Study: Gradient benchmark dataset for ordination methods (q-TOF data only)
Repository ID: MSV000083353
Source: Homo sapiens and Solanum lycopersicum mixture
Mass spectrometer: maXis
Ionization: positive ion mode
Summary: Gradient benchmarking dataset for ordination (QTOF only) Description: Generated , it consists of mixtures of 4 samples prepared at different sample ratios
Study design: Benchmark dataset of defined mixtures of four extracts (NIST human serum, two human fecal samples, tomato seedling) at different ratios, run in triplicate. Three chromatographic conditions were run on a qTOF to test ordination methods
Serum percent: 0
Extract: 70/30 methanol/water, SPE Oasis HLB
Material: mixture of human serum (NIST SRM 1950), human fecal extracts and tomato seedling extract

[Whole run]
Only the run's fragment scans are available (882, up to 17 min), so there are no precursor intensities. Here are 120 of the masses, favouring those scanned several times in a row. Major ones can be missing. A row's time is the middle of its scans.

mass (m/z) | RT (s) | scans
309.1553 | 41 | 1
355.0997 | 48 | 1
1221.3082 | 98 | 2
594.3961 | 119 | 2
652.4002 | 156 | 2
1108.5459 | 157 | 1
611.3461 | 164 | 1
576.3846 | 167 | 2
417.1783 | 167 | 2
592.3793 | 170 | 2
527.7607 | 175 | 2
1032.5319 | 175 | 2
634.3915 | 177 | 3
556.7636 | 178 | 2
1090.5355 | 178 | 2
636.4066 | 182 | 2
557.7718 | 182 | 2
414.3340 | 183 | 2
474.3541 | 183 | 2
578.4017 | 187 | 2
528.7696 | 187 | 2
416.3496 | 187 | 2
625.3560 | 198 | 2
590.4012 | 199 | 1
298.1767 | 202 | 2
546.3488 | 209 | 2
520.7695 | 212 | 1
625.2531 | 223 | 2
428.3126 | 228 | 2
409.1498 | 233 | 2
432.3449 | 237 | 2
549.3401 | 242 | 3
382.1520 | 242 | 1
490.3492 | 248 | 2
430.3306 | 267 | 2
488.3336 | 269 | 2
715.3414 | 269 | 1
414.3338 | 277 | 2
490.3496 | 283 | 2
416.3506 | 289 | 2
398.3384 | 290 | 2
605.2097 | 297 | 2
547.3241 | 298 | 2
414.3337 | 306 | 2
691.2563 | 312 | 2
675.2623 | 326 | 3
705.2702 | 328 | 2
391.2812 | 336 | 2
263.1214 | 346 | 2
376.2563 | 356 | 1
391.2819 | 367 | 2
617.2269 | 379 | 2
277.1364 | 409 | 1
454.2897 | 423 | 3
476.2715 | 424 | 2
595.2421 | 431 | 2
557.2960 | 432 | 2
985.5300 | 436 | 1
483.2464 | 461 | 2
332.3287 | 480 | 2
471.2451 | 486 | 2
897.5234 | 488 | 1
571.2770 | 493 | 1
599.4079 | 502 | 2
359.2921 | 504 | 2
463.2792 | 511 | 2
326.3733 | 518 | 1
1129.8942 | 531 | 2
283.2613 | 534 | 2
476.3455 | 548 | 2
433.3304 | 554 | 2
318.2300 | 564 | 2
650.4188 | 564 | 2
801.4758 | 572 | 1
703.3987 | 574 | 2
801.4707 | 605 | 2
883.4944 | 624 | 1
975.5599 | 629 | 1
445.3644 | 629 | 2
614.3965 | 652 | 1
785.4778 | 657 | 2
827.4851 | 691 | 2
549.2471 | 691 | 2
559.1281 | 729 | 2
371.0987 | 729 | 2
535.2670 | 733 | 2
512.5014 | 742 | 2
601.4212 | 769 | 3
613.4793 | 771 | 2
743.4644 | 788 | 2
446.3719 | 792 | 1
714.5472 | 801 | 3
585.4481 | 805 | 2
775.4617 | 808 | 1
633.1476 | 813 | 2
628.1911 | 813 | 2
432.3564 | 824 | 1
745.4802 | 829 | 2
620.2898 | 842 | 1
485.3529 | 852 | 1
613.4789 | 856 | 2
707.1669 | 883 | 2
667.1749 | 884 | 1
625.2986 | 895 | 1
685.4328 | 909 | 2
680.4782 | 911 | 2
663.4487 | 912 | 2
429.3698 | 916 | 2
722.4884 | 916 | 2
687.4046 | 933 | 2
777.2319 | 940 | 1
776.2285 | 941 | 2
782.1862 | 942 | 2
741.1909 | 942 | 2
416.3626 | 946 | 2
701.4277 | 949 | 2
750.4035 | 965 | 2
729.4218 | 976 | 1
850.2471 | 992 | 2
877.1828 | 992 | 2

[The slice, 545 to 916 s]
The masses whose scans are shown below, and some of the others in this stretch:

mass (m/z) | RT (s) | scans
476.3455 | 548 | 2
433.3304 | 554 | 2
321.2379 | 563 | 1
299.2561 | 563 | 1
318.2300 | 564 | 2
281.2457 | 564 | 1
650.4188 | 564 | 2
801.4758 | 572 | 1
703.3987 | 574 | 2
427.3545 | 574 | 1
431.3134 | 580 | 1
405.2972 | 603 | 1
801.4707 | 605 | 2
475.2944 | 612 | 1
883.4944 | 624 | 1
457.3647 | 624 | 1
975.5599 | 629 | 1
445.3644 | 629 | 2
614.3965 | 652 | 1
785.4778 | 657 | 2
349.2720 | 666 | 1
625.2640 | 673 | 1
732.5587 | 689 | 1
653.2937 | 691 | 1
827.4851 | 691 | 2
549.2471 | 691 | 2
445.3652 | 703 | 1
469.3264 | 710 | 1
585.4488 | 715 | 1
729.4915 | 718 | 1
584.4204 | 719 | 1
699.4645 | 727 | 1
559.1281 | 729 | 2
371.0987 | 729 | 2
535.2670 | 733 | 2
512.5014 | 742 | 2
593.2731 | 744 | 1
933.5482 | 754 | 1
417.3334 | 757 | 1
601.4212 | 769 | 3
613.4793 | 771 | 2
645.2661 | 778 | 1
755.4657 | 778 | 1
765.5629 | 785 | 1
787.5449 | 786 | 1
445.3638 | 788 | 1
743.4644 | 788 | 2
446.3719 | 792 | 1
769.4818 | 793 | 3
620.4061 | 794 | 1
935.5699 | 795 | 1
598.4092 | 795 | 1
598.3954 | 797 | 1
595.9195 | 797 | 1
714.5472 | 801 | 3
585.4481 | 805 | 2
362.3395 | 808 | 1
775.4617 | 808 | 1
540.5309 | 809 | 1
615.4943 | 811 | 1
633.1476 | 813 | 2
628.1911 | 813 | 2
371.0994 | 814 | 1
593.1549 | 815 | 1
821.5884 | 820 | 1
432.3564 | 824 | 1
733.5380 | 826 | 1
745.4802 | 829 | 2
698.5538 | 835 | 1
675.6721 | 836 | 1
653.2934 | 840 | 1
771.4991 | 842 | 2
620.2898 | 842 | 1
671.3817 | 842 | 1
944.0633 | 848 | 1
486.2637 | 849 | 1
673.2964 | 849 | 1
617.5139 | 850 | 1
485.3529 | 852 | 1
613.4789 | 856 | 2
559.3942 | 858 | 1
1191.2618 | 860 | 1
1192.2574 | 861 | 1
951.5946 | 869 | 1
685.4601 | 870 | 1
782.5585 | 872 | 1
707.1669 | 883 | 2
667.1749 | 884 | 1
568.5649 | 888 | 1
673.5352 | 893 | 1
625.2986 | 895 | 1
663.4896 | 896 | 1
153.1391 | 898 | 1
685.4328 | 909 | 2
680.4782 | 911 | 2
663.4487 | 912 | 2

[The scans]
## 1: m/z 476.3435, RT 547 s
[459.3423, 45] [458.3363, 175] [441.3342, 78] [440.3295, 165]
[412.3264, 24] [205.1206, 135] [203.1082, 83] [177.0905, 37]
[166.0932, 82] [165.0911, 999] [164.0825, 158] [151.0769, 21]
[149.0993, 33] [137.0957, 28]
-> Mass differences fit H2O to 458.3363. Formula candidates: C27H46N3O4+ 0.20. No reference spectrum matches.

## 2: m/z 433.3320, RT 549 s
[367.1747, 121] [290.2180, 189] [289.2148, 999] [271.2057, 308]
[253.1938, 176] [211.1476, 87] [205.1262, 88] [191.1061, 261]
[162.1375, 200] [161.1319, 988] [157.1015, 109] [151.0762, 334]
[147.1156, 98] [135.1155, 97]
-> Low-mass fragments fit 161.1319 C12H17+, 157.1015 C12H13+. No formula scored well. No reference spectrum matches.

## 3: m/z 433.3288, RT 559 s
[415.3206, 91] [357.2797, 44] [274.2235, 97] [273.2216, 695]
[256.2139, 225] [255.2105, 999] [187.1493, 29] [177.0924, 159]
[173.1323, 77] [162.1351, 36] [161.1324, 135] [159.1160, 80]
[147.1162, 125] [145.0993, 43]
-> Ion formula C27H45O4+; adduct and structure open.
Assigned peaks: 415.3206 C27H43O3+ loss of H2O; 357.2797 C24H37O2+ loss of C3H8O2; 273.2216 C19H29O+; 255.2105 C19H27+; 173.1323 C13H17+; 161.1324 C12H17+; 159.1160 C12H15+; 147.1162 C11H15+

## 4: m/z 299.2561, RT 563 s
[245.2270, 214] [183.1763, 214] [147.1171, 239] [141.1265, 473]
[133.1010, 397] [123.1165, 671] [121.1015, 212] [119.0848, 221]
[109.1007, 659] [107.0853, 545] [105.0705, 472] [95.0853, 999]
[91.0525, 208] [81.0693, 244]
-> Likely formula C18H34O3 ([M+H]+, ion C18H35O3+). Likely class: Fatty Acyls.
Assigned peaks: 245.2270 C18H29+ loss of 3 H2O; 147.1171 C11H15+; 141.1265 C9H17O+; 133.1010 C10H13+; 123.1165 C9H15+; 121.1015 C9H13+; 119.0848 C9H11+; 109.1007 C8H13+; 107.0853 C8H11+; 105.0705 C8H9+; 95.0853 C7H11+; 81.0693 C6H9+
Structure candidates for C18H34O3 [M+H]+, most likely first: 10-Oxooctadecanoic acid, CCCCCCCCC(=O)CCCCCCCCC(=O)O, p=0.37; something else, p=0.63

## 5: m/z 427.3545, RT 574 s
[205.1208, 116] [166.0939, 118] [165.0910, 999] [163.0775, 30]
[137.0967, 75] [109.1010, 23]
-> Ion formula C29H47O2+; adduct and structure open. This ion alone may not settle the call.
Assigned peaks: 165.0910 C10H13O2+; 137.0967 C9H13O+

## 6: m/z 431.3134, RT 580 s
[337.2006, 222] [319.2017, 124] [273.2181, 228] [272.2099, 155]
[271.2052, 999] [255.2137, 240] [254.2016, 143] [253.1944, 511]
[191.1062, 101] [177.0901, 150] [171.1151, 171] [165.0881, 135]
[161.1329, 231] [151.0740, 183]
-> Ion formula C27H43O4+; adduct and structure open.
Assigned peaks: 271.2052 C19H27O+; 254.2016 C19H26+•; 253.1944 C19H25+; 191.1062 C12H15O2+; 177.0901 C11H13O2+; 161.1329 C12H17+

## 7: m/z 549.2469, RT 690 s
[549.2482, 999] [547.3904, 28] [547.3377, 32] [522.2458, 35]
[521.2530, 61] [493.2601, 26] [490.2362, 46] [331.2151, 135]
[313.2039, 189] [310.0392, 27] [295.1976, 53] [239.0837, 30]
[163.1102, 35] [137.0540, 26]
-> Mass differences fit CO to 521.2530. No formula scored well. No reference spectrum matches.

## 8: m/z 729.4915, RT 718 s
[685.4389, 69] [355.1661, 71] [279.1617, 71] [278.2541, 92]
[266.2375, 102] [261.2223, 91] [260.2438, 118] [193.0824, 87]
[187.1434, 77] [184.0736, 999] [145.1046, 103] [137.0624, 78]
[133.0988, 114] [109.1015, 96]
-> Low-mass fragments fit 109.1015 C8H13+. No formula scored well. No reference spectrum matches.

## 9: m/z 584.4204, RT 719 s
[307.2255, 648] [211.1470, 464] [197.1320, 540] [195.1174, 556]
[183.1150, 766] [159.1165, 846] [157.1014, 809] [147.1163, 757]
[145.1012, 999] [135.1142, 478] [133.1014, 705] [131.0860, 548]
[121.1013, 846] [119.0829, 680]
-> Low-mass fragments fit 159.1165 C12H15+, 157.1014 C12H13+, 147.1163 C11H15+, 145.1012 C11H13+, 133.1014 C10H13+, 131.0860 C10H11+, 121.1013 C9H13+. No formula scored well. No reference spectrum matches.

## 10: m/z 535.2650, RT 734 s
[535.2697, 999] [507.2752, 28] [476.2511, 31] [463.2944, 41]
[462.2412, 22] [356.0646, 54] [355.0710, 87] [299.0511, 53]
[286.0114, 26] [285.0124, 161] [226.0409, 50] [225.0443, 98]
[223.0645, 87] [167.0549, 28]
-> Reads as siloxane background ion.

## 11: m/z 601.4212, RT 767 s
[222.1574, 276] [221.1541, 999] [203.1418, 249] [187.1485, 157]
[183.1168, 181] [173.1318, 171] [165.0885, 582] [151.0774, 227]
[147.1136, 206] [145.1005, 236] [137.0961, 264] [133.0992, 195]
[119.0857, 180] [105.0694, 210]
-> Best ion formula, uncertain: C40H57O4+. Likely class: Prenol lipids.
Assigned peaks: 221.1541 C14H21O2+; 203.1418 C14H19O+; 187.1485 C14H19+; 183.1168 C14H15+; 173.1318 C13H17+; 145.1005 C11H13+; 137.0961 C9H13O+; 119.0857 C9H11+; 105.0694 C8H9+

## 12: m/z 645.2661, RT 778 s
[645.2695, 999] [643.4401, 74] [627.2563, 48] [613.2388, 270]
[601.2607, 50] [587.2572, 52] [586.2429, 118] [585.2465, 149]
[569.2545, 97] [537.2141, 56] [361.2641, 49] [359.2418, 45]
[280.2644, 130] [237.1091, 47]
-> Mass differences fit H2O to 627.2563, C2H4O2 to 585.2465. No formula scored well. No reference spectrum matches.

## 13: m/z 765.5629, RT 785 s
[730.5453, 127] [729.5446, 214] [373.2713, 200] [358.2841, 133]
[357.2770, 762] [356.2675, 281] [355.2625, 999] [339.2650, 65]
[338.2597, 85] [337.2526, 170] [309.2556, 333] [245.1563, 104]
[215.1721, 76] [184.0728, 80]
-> Best ion formula, uncertain: C48H77O7+.
Assigned peaks: 729.5446 C48H73O5+ loss of 2 H2O; 373.2713 C24H37O3+; 358.2841 C24H38O2+•; 357.2770 C24H37O2+; 355.2625 C24H35O2+; 337.2526 C24H33O+; 309.2556 C23H33+
Structure candidates for C48H76O7 [M+H]+, most likely first: CC(CCC(=O)OC1CCC2(C)C(CCC3C2CC(O)C2(C)C(C(C)CCC(=O)O)CCC32)C1)C1CCC2C3CCC4CC(O)CCC4(C)C3CC(=O)C12C, p=0.19; something else, p=0.81

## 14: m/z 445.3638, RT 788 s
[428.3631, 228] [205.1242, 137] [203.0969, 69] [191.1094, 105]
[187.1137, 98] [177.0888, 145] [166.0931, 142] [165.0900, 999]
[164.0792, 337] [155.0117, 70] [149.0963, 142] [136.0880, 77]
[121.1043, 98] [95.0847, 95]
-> Likely formula C29H48O3 ([M+H]+, ion C29H49O3+).
Assigned peaks: 428.3631 C29H48O2+•; 165.0900 C10H13O2+; 149.0963 C10H13O+; 95.0847 C7H11+

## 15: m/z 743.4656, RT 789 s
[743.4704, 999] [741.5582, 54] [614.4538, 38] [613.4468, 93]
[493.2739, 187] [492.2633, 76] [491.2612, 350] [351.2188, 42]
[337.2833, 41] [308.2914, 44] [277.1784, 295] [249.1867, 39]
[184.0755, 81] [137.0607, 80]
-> No formula scored well. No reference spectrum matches.

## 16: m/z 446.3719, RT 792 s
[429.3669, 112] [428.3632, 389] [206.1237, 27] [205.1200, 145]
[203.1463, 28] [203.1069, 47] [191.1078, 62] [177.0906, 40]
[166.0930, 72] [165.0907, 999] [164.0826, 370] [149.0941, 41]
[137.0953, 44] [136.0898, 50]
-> Mass differences fit H2O to 428.3632. Formula candidates: C27H48N3O2+ 0.45; C25H53NO3P+ 0.25. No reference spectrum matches.

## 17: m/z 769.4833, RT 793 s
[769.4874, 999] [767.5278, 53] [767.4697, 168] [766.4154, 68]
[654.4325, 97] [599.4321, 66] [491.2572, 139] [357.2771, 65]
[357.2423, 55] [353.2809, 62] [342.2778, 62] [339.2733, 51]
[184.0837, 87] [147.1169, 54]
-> Low-mass fragments fit 147.1169 C11H15+. No formula scored well. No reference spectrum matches.

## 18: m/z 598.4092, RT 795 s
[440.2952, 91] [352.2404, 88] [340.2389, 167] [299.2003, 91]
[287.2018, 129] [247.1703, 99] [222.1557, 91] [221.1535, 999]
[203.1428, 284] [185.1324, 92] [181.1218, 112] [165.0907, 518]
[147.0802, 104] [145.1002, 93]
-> Low-mass fragments fit 145.1002 C11H13+. No formula scored well. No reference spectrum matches.

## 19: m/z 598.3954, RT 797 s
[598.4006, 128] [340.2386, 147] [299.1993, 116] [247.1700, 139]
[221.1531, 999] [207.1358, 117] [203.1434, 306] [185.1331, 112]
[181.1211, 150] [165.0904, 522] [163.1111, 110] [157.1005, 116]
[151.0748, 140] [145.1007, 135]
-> Low-mass fragments fit 157.1005 C12H13+, 145.1007 C11H13+. No formula scored well. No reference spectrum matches.

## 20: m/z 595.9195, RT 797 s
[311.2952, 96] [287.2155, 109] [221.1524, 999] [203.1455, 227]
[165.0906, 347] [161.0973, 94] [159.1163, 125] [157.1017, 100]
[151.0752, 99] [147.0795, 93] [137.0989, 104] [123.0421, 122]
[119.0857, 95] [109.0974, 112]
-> Low-mass fragments fit 159.1163 C12H15+, 157.1017 C12H13+, 119.0857 C9H11+. No formula scored well. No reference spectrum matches.

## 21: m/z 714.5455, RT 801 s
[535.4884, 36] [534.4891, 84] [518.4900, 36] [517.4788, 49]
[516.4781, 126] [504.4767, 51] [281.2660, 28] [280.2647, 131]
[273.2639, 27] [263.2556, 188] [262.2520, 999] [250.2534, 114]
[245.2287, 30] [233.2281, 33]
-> Likely formula C40H75NO9 ([M+H]+, ion C40H76NO9+). Likely class: Sphingolipids.
Assigned peaks: 534.4891 C34H64NO3+; 516.4781 C34H62NO2+; 504.4767 C33H62NO2+; 262.2520 C18H32N+; 250.2534 C17H32N+

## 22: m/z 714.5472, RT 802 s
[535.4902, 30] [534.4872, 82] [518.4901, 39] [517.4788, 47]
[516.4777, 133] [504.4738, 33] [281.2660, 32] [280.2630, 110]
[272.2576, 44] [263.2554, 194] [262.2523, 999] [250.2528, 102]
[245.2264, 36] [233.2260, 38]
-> Likely formula C40H75NO9 ([M+H]+, ion C40H76NO9+). Likely class: Sphingolipids.
Assigned peaks: 534.4872 C34H64NO3+; 516.4777 C34H62NO2+; 280.2630 C18H34NO+; 272.2576 C16H34NO2+; 262.2523 C18H32N+; 250.2528 C17H32N+

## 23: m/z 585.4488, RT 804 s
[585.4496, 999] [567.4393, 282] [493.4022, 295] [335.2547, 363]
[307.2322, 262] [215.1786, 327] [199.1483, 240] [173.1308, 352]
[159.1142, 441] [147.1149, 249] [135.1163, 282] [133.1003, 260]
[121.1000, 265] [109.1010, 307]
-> Best ion formula, uncertain: C37H61O5+.

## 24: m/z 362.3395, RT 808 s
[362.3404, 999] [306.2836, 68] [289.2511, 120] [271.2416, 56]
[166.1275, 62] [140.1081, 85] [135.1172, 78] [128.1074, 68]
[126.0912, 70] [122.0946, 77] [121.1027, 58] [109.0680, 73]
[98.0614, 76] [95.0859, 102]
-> Probably FA 20:3 amide of isobutylamine, C24H43NO, as [M+H]+.

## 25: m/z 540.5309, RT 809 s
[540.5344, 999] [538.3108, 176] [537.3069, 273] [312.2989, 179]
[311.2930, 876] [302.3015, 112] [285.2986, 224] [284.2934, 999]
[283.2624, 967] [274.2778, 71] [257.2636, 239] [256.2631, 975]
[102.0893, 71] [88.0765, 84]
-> Ion formula C34H70NO3+; adduct and structure open. This scan alone may not settle the call.
Assigned peaks: 540.5344 precursor; 311.2930 C20H39O2+; 284.2934 C18H38NO+; 283.2624 C18H35O2+; 256.2631 C16H34NO+

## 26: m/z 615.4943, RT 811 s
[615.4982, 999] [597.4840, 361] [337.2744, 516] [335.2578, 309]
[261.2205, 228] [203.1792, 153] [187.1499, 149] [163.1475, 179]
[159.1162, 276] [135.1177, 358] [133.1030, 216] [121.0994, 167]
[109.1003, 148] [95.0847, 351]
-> Best ion formula, uncertain: C39H67O5+.

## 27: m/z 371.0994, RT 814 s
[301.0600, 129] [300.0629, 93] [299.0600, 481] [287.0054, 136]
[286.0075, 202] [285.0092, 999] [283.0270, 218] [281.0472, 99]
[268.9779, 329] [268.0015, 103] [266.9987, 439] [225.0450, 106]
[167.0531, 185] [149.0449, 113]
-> Reads as siloxane background ion.

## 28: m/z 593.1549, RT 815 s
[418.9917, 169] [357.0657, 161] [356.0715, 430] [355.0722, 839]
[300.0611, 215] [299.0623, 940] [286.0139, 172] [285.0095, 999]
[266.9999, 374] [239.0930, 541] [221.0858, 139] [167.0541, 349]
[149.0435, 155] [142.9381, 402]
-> Reads as siloxane background ion.

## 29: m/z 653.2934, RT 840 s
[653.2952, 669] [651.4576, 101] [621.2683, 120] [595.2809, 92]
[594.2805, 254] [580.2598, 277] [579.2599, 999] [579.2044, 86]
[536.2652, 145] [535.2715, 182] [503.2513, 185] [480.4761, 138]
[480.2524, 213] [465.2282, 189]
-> Likely formula C37H40N4O7 ([M+H]+, ion C37H41N4O7+).
Assigned peaks: 653.2952 precursor; 621.2683 C36H37N4O6+ loss of CH4O; 594.2805 C35H38N4O5+•; 579.2599 C34H35N4O5+ loss of C3H6O2; 536.2652 C31H38NO7+; 535.2715 C33H35N4O3+; 480.2524 C32H34NO3+

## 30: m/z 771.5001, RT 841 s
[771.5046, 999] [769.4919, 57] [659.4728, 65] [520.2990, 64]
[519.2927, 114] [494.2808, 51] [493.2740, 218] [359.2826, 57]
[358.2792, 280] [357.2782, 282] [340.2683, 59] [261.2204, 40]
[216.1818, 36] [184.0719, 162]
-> No formula scored well. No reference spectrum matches.

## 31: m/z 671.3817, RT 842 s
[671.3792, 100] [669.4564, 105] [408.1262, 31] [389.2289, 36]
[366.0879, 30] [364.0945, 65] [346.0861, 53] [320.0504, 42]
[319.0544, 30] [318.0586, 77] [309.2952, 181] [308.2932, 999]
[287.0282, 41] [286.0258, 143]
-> Best ion formula, uncertain: C38H56ClN2O6+.
Assigned peaks: 671.3792 precursor; 308.2932 C20H38NO+; 286.0258 C15H9ClNO3+
Structure candidates for C38H55ClN2O6 [M+H]+, most likely first: CCCCCCCCC=CCCCCCCCC(=O)NCCOCc1nc(C)c(C(=O)OC)c(-c2ccccc2Cl)c1C(=O)OCC (in silico), p=0.21; something else, p=0.79

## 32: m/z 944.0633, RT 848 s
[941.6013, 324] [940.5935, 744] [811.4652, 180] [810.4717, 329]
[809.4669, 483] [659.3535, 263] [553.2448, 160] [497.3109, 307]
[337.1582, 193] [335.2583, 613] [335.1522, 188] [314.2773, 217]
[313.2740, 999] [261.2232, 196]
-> No formula scored well. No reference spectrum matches.

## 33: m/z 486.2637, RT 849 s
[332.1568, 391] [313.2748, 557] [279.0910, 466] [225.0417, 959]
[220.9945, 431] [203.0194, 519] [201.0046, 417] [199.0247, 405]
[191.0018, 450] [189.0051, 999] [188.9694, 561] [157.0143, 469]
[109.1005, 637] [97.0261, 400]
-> Low-mass fragments fit 109.1005 C8H13+. No formula scored well. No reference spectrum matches.

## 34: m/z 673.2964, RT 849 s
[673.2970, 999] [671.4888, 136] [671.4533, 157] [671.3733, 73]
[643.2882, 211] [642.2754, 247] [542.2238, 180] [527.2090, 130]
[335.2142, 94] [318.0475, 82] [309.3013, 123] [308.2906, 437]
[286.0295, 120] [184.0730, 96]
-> Ion formula C38H42N4NaO6+; adduct and structure open. This ion alone may not settle the call.

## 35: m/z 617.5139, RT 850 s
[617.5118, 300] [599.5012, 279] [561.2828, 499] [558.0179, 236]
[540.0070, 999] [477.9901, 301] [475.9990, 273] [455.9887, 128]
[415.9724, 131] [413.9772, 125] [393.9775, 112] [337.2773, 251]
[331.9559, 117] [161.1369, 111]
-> No formula scored well. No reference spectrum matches.

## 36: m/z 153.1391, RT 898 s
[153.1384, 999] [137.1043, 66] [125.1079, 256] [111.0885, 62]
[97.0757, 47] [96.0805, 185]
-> Mass differences fit C2H4 to 125.1079. Low-mass fragments fit 125.1079 C7H13N2+, 97.0757 C5H9N2+, 96.0805 C6H10N+. No formula scored well. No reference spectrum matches.

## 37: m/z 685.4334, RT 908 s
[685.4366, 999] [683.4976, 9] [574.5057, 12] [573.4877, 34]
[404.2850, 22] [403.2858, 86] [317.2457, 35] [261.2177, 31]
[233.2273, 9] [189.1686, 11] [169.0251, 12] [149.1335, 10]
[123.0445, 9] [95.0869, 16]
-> Ion formula C42H63NaO4P+; adduct and structure open. This ion alone may not settle the call.

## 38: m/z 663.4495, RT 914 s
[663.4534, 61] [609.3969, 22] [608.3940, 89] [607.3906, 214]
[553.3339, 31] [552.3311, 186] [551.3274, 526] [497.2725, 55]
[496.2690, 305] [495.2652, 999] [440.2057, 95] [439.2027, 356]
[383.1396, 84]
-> [M+H]+ of Tris(2,4-di-tert-butylphenyl)phosphate (C42H63O4P); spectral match. CC(C)(C)c1ccc(OP(=O)(Oc2ccc(C(C)(C)C)cc2C(C)(C)C)Oc2ccc(C(C)(C)C)cc2C(C)(C)C)c(C(C)(C)C)c1. Class: Organic acids and derivatives > Organic phosphoric acids and derivatives.
Assigned peaks: 663.4534 precursor; 607.3906 C38H56O4P+ loss of C4H8; 551.3274 C34H48O4P+; 495.2652 C30H40O4P+; 439.2027 C26H32O4P+; 383.1396 C22H24O4P+

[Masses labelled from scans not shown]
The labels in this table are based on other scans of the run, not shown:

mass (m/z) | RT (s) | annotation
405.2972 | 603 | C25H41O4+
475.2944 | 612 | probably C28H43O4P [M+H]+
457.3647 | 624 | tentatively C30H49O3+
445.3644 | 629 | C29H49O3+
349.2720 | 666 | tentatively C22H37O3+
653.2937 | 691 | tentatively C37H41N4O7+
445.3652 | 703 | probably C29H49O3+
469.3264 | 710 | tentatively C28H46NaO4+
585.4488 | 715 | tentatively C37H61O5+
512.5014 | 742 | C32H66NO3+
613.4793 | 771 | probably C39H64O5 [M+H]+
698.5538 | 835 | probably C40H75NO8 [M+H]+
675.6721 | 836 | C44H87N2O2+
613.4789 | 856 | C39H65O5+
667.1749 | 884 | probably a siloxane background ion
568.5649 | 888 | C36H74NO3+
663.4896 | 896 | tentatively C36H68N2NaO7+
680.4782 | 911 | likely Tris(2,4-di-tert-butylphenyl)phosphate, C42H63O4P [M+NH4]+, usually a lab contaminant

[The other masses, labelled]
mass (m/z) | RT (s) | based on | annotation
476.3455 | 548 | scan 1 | not assigned
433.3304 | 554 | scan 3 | C27H45O4+
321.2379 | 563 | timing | probably [M+Na]+ of the molecule that gives 299.2561 (C18H34O3)
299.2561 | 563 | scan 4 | probably C18H34O3 [M+H]+
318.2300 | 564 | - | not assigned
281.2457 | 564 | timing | probably [M+H-H2O]+ of the molecule that gives 299.2561 (C18H34O3)
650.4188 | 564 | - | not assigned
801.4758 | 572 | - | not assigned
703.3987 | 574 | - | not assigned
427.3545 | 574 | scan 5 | probably C29H47O2+
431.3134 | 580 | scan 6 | C27H43O4+
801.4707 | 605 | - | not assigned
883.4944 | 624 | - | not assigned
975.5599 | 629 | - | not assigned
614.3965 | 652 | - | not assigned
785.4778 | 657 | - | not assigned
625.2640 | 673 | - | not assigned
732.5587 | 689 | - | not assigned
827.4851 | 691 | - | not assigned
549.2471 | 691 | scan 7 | not assigned
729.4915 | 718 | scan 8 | not assigned
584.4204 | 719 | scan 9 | not assigned
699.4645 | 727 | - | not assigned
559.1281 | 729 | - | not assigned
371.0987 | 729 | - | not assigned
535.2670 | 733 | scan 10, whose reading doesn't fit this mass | not assigned
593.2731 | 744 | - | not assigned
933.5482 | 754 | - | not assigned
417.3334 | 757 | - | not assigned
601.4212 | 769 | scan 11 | tentatively C40H57O4+
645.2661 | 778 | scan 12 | not assigned
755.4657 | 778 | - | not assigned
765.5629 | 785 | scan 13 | tentatively C48H77O7+
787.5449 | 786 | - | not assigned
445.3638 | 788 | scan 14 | probably C29H48O3 [M+H]+
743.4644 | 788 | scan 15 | not assigned
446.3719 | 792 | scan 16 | not assigned
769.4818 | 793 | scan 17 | not assigned
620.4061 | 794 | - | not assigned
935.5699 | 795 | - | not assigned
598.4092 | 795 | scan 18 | not assigned
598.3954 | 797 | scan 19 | not assigned
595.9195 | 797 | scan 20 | not assigned
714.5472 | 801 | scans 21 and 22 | probably C40H75NO9 [M+H]+
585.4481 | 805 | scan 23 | tentatively C37H61O5+
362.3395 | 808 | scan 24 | likely FA 20:3 amide of isobutylamine, C24H43NO [M+H]+
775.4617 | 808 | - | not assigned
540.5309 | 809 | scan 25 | probably C34H70NO3+
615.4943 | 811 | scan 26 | tentatively C39H67O5+
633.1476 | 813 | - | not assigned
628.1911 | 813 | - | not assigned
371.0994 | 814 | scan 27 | probably a siloxane background ion
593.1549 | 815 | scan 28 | probably a siloxane background ion
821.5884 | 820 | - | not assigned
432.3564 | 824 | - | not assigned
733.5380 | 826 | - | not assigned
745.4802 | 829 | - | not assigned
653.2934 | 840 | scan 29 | probably C37H40N4O7 [M+H]+
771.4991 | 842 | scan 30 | not assigned
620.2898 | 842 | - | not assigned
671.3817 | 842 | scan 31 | tentatively C38H56ClN2O6+
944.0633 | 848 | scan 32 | not assigned
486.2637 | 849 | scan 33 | not assigned
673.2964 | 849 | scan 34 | probably C38H42N4NaO6+
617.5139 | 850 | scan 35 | not assigned
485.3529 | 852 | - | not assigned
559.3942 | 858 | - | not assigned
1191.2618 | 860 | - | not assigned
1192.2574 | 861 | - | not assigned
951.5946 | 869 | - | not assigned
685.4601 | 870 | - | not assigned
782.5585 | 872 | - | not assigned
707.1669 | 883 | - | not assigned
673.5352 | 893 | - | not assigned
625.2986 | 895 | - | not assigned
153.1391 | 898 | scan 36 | not assigned
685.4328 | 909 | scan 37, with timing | probably [M+Na]+ of the molecule that gives 663.4487 (putatively Tris(2,4-di-tert-butylphenyl)phosphate), usually a lab contaminant
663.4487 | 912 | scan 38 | putatively Tris(2,4-di-tert-butylphenyl)phosphate, C42H63O4P [M+H]+, usually a lab contaminant

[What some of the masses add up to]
- At 563 s, 3 masses probably come from one molecule, C18H34O3: 299.2561 [M+H]+, 321.2379 [M+Na]+ and 281.2457 [M+H-H2O]+.
- At 912 s, 2 masses probably come from one molecule, putatively Tris(2,4-di-tert-butylphenyl)phosphate (C42H63O4P), usually a lab contaminant: 663.4487 [M+H]+ and 685.4328 [M+Na]+.